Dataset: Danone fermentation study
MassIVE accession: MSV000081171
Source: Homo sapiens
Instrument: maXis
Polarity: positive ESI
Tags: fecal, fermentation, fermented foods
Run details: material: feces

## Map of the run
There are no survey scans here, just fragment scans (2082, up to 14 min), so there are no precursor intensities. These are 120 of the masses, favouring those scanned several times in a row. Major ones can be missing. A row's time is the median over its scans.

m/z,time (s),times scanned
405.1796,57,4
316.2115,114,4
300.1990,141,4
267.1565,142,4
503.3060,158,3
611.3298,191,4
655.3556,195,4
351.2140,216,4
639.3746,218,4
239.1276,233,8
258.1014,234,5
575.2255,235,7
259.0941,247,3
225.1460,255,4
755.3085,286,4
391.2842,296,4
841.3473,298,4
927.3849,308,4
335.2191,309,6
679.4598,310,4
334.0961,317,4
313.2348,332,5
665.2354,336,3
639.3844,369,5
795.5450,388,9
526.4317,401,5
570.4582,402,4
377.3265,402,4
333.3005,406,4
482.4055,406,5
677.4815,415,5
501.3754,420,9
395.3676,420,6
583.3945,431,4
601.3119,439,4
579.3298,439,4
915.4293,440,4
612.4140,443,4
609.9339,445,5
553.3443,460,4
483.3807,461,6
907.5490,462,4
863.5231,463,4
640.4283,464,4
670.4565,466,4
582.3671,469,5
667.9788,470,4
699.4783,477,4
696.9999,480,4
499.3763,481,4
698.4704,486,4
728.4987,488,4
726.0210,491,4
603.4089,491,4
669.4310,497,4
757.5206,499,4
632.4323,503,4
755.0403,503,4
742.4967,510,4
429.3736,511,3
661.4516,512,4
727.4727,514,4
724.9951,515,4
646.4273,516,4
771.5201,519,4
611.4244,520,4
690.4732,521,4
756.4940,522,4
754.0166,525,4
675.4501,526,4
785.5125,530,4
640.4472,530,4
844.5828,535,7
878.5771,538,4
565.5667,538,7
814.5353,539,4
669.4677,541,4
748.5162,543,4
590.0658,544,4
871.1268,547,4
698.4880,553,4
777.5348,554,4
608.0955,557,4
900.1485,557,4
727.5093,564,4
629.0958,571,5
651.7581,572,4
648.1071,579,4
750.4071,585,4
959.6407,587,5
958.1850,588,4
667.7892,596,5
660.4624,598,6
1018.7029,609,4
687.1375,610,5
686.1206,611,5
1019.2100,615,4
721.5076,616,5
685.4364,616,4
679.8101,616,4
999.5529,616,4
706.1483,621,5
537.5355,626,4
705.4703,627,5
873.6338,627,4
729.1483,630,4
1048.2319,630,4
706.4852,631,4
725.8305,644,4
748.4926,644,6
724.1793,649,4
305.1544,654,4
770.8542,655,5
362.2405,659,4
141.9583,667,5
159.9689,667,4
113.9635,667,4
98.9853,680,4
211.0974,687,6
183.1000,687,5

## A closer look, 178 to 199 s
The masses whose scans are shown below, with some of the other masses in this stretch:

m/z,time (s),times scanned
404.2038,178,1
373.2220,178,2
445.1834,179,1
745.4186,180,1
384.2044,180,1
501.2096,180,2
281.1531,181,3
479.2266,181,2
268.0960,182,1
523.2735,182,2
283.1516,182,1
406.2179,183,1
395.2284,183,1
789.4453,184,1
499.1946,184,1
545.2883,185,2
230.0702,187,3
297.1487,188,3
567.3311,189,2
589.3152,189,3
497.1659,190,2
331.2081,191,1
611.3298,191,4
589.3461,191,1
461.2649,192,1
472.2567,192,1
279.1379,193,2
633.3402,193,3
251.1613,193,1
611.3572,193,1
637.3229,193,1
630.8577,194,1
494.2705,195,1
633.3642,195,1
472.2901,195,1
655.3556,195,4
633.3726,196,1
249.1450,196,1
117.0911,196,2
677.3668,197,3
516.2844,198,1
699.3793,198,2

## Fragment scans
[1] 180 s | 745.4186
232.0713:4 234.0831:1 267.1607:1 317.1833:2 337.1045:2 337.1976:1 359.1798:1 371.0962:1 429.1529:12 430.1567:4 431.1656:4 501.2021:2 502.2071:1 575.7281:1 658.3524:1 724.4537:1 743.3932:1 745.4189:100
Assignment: Tentative composition C32H66NaO17+. This ion alone may not settle the call.

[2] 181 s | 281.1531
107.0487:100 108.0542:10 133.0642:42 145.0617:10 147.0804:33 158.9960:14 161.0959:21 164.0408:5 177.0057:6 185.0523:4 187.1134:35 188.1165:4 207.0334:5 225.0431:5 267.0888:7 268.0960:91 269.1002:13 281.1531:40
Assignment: Tentative composition C19H21O2+. (p = 0.70).
Candidates, with the chance of each: 4-[7-(4-hydroxyphenyl)hepta-1,6-dienyl]phenol, Oc1ccc(C=CCCCC=Cc2ccc(O)cc2)cc1 as [M+H]+ 0.19 | 1,7-bis(4-hydroxyphenyl)-(6E)-6-hepten-3-ol, Oc1ccc(C=CCCC(O)CCc2ccc(O)cc2)cc1 as [M+H-H2O]+ 0.11 | none of these 0.70
Fragment ions: m/z 107.0487 C7H7O+ | m/z 133.0642 C9H9O+ | m/z 147.0804 C10H11O+ | m/z 161.0959 C11H13O+ | m/z 281.1531 C19H21O2+ (precursor)

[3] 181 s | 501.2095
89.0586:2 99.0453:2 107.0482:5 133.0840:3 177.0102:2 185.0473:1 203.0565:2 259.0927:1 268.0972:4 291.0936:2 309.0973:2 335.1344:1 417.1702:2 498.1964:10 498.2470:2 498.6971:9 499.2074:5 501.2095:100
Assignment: Tentative composition C25H34NaO9+. This scan alone may not settle the call.

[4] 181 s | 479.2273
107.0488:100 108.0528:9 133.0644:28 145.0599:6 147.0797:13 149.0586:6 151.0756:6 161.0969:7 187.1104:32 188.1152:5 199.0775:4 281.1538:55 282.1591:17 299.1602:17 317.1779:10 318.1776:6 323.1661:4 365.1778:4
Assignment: C25H35O9+; most likely C25H34O9 as [M+H]+. No structure assigned. This scan alone may not settle the call. (p = 0.78).
Candidates for C25H34O9 [M+H]+, with the chance of each: OCC1OC(OC(CCc2ccc(O)cc2)CC(O)CCc2ccc(O)cc2)C(O)C(O)C1O 0.31 | OCC1OC(OC(CCc2ccc(O)cc2)C(O)CCCc2ccc(O)cc2)C(O)C(O)C1O 0.05 | OCC1OC(OC(CCCCc2ccc(O)c(O)c2)CCc2ccc(O)cc2)C(O)C(O)C1O 0.04 | none of these 0.60
Fragment ions: m/z 107.0488 C7H7O+ | m/z 133.0644 C9H9O+ | m/z 147.0797 C10H11O+ | m/z 149.0586 C9H9O2+ | m/z 151.0756 C9H11O2+ | m/z 281.1538 C19H21O2+

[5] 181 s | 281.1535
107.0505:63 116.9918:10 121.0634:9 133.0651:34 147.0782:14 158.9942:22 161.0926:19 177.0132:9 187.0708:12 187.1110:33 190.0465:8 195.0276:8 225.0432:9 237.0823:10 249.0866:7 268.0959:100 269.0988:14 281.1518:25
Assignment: Tentative composition C19H21O2+. Much of the strong signal is not assigned to this ion.

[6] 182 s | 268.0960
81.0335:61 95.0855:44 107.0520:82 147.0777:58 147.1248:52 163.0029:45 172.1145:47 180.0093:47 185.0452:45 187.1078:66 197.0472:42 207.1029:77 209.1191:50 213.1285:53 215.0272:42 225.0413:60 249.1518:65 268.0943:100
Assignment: Tentative composition C16H14NO3+. This scan alone may not settle the call.

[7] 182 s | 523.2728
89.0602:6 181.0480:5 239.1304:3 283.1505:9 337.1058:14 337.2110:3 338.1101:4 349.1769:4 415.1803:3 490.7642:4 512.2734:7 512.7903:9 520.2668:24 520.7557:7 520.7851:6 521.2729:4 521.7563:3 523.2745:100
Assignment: Tentative composition C22H44NaO12+. This ion alone may not settle the call.

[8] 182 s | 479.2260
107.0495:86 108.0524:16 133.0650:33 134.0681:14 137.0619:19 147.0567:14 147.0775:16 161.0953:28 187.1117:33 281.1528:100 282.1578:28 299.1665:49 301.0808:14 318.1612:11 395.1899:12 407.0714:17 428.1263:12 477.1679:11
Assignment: C25H35O9+; most likely C25H34O9 as [M+H]+. No structure assigned. (p = 0.80).
Candidates for C25H34O9 [M+H]+, with the chance of each: OCC1OC(OC(CCc2ccc(O)cc2)CC(O)CCc2ccc(O)cc2)C(O)C(O)C1O 0.38 | OCC1OC(OC(CCc2ccc(O)cc2)C(O)CCCc2ccc(O)cc2)C(O)C(O)C1O 0.06 | none of these 0.56
Fragment ions: m/z 107.0495 C7H7O+ | m/z 133.0650 C9H9O+ | m/z 161.0953 C11H13O+ | m/z 187.1117 C13H15O+ | m/z 281.1528 C19H21O2+ | m/z 318.1612 C22H22O2+•

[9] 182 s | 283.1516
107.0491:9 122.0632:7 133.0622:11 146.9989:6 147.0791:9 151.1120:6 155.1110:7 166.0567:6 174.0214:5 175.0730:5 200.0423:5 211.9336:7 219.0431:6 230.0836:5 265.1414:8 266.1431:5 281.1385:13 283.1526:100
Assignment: Precursor loses H2O to 265.1414.

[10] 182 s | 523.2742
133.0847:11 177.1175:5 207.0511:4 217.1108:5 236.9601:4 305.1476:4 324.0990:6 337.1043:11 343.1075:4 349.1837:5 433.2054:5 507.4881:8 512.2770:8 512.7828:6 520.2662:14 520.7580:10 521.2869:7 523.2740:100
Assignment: Tentative composition C22H44NaO12+. This ion alone may not settle the call.

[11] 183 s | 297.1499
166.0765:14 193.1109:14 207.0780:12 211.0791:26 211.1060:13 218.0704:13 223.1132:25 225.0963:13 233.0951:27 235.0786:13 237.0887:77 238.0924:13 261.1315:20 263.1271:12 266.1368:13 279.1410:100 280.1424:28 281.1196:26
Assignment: Composition C19H21O3+; not identified further. This scan alone may not settle the call.

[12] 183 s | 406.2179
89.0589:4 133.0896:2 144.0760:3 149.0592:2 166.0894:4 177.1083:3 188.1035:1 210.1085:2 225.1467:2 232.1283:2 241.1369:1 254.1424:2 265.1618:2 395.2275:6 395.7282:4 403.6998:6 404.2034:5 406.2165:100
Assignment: Small ions: 144.0760 C5H10N3O2+, 89.0589 C4H9O2+.

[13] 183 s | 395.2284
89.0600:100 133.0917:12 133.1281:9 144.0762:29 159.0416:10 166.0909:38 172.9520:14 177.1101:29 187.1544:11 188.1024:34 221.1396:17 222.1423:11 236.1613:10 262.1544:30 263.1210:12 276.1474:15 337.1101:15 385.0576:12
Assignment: Small ions: 144.0762 C5H10N3O2+, 89.0600 C4H9O2+.

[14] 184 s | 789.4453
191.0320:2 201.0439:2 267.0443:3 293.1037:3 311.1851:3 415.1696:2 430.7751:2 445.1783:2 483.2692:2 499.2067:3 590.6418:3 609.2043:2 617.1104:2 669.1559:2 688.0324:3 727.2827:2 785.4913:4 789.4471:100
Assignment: Tentative composition C34H70NaO18+. This ion alone may not settle the call.

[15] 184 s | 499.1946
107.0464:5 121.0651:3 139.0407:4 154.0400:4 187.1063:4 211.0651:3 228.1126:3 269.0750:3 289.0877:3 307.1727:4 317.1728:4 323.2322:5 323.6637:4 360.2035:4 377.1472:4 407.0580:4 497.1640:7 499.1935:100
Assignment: Tentative composition C25H32NaO9+. This ion alone may not settle the call.

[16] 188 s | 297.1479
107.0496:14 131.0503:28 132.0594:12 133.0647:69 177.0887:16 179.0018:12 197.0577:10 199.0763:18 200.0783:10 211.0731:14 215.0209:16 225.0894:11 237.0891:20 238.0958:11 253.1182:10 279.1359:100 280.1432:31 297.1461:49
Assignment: Tentative composition C19H21O3+. This scan alone may not settle the call.

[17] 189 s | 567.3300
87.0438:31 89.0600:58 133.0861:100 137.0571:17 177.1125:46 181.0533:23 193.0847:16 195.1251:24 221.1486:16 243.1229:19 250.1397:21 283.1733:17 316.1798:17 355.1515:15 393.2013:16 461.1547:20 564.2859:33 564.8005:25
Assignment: Small ions: 133.0861 C6H13O3+, 89.0600 C4H9O2+, 87.0438 C4H7O2+.

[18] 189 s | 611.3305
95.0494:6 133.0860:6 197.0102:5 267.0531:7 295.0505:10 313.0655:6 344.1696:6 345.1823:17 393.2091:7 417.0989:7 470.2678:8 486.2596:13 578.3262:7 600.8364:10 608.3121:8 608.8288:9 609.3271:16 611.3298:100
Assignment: Small ions: 133.0860 C6H13O3+, 95.0494 C6H7O+.

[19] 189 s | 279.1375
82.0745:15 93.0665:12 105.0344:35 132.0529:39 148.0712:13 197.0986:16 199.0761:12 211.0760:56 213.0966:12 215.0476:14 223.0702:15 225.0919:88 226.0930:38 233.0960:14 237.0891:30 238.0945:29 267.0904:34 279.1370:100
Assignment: Tentative composition C19H19O2+.

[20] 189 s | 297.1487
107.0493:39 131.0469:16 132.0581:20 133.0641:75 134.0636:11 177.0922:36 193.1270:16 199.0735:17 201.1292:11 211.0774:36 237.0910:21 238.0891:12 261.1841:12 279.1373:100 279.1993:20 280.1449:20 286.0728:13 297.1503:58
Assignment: Precursor loses H2O to 279.1373. Small ions: 107.0493 C7H7O+.

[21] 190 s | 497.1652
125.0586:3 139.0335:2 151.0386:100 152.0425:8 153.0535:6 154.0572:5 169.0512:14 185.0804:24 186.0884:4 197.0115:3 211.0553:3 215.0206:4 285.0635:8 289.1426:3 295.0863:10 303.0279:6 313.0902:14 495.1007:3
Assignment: [M+H]+ of C23H28O12; a weak lead is COc1cc(C(=O)OCC2OC(Oc3cc(OC)c(OC)c(OC)c3)C(O)C(O)C2O)ccc1O or something close to it. This scan alone may not settle the call. (p = 0.52).
Candidates for C23H28O12 [M+H]+, with the chance of each: COc1cc(C(=O)OCC2OC(Oc3cc(OC)c(OC)c(OC)c3)C(O)C(O)C2O)ccc1O 0.32 | none of these 0.68
Fragment ions: m/z 151.0386 C8H7O3+ | m/z 153.0535 C8H9O3+ | m/z 185.0804 C9H13O4+ | m/z 313.0902 C14H17O8+

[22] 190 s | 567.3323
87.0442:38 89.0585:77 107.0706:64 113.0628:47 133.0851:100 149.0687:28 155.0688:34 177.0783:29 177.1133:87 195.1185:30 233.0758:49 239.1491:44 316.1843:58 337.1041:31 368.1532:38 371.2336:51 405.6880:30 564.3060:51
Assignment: Small ions: 107.0706 C4H11O3+, 87.0442 C4H7O2+.

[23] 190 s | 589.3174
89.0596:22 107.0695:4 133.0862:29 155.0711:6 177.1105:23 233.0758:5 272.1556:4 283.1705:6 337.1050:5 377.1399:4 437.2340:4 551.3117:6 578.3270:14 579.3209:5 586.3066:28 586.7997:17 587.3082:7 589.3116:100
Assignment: Small ions: 133.0862 C6H13O3+, 107.0695 C4H11O3+, 89.0596 C4H9O2+.

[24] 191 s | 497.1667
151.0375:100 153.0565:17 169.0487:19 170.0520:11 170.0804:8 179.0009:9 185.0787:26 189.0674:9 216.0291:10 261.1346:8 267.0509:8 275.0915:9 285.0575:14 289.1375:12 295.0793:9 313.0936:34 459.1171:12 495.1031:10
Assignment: Composition C23H29O12+; not identified further. This scan alone may not settle the call.

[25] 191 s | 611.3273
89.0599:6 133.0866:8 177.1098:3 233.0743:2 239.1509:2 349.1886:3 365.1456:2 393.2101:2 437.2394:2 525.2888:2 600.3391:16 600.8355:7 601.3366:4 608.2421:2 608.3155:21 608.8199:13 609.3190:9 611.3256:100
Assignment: Tentative composition C26H52NaO14+. This ion alone may not settle the call.

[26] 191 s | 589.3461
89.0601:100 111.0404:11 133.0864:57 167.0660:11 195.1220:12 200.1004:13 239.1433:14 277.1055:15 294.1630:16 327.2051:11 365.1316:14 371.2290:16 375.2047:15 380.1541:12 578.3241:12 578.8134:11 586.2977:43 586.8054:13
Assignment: Tentative composition C26H53O14+. This scan alone may not settle the call. (p = 0.80).
Fragment ions: m/z 89.0601 C4H9O2+ | m/z 133.0864 C6H13O3+ | m/z 195.1220 C8H19O5+ | m/z 239.1433 C17H19O+ | m/z 277.1055 C15H17O5+ | m/z 371.2290 C16H35O9+

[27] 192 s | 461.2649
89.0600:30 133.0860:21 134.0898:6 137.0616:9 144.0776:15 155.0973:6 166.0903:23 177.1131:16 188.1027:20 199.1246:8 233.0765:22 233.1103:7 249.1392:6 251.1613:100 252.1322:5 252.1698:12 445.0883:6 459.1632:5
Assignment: Tentative composition C25H37N2O6+. This scan alone may not settle the call.

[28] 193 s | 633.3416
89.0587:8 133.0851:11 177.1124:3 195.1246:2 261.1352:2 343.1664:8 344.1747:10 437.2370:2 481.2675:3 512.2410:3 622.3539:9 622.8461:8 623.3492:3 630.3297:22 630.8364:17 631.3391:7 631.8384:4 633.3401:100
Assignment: Small ions: 89.0587 C4H9O2+.

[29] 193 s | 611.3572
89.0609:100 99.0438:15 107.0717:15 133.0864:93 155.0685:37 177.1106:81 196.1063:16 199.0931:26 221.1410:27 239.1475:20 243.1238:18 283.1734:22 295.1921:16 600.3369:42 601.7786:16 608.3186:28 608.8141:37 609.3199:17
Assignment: Tentative composition C34H52NaO8+. This scan alone may not settle the call.

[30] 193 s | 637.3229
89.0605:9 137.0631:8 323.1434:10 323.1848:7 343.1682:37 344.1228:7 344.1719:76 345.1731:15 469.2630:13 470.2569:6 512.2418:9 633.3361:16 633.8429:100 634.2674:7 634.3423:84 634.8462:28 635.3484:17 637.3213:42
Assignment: Tentative composition C34H45N4O8+. This ion alone may not settle the call. Much of the strong signal is not assigned to this ion.

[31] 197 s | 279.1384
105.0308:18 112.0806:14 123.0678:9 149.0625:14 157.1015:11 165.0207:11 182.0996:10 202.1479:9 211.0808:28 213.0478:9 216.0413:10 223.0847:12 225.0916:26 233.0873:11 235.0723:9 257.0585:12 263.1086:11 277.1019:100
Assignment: Tentative composition C19H19O2+. This scan alone may not settle the call.

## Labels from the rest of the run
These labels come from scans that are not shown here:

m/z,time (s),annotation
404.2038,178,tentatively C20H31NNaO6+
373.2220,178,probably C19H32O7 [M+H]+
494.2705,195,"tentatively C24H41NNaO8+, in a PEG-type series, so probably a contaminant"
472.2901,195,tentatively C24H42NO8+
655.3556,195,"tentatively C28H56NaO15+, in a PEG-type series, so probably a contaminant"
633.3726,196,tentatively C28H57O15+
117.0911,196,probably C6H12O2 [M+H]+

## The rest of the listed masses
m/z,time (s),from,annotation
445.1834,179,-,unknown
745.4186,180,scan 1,tentatively C32H66NaO17+
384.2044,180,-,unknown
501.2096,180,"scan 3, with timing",probably [M+Na]+ of the molecule that gives 479.2266 (C25H34O9)
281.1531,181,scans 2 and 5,tentatively C19H21O2+
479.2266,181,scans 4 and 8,probably C25H34O9 [M+H]+
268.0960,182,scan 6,tentatively C16H14NO3+
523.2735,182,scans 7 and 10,tentatively C22H44NaO12+
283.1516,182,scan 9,unknown
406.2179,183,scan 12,unknown
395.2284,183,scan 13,unknown
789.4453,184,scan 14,tentatively C34H70NaO18+
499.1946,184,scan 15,tentatively C25H32NaO9+
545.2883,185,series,"likely a PEG-type polymer or detergent, one of a series with steps of C2H4O"
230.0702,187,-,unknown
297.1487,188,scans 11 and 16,probably C19H21O3+
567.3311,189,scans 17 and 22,unknown
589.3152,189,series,"likely a PEG-type polymer or detergent, one of a series with steps of C2H4O"
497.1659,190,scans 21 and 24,"tentatively COc1cc(C(=O)OCC2OC(Oc3cc(OC)c(OC)c(OC)c3)C(O)C(O)C2O)ccc1O or an isomer, C23H28O12 [M+H]+"
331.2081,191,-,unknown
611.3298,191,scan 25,tentatively C26H52NaO14+
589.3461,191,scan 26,tentatively C26H53O14+
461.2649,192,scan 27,tentatively C25H37N2O6+
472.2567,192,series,"likely a PEG-type polymer or detergent, one of a series with steps of C2H4O"
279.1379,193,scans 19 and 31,tentatively C19H19O2+
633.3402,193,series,"likely a PEG-type polymer or detergent, one of a series with steps of C2H4O"
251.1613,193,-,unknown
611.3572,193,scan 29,tentatively C34H52NaO8+
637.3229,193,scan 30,tentatively C34H45N4O8+ (the spectrum may be mixed)
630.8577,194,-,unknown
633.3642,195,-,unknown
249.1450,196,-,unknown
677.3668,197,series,"likely a PEG-type polymer or detergent, one of a series with steps of C2H4O"
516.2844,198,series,"likely a PEG-type polymer or detergent, one of a series with steps of C2H4O"
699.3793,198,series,"likely a PEG-type polymer or detergent, one of a series with steps of C2H4O"

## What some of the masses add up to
- At 181 s, 2 masses probably come from one molecule, C25H34O9: 479.2266 [M+H]+ and 501.2096 [M+Na]+.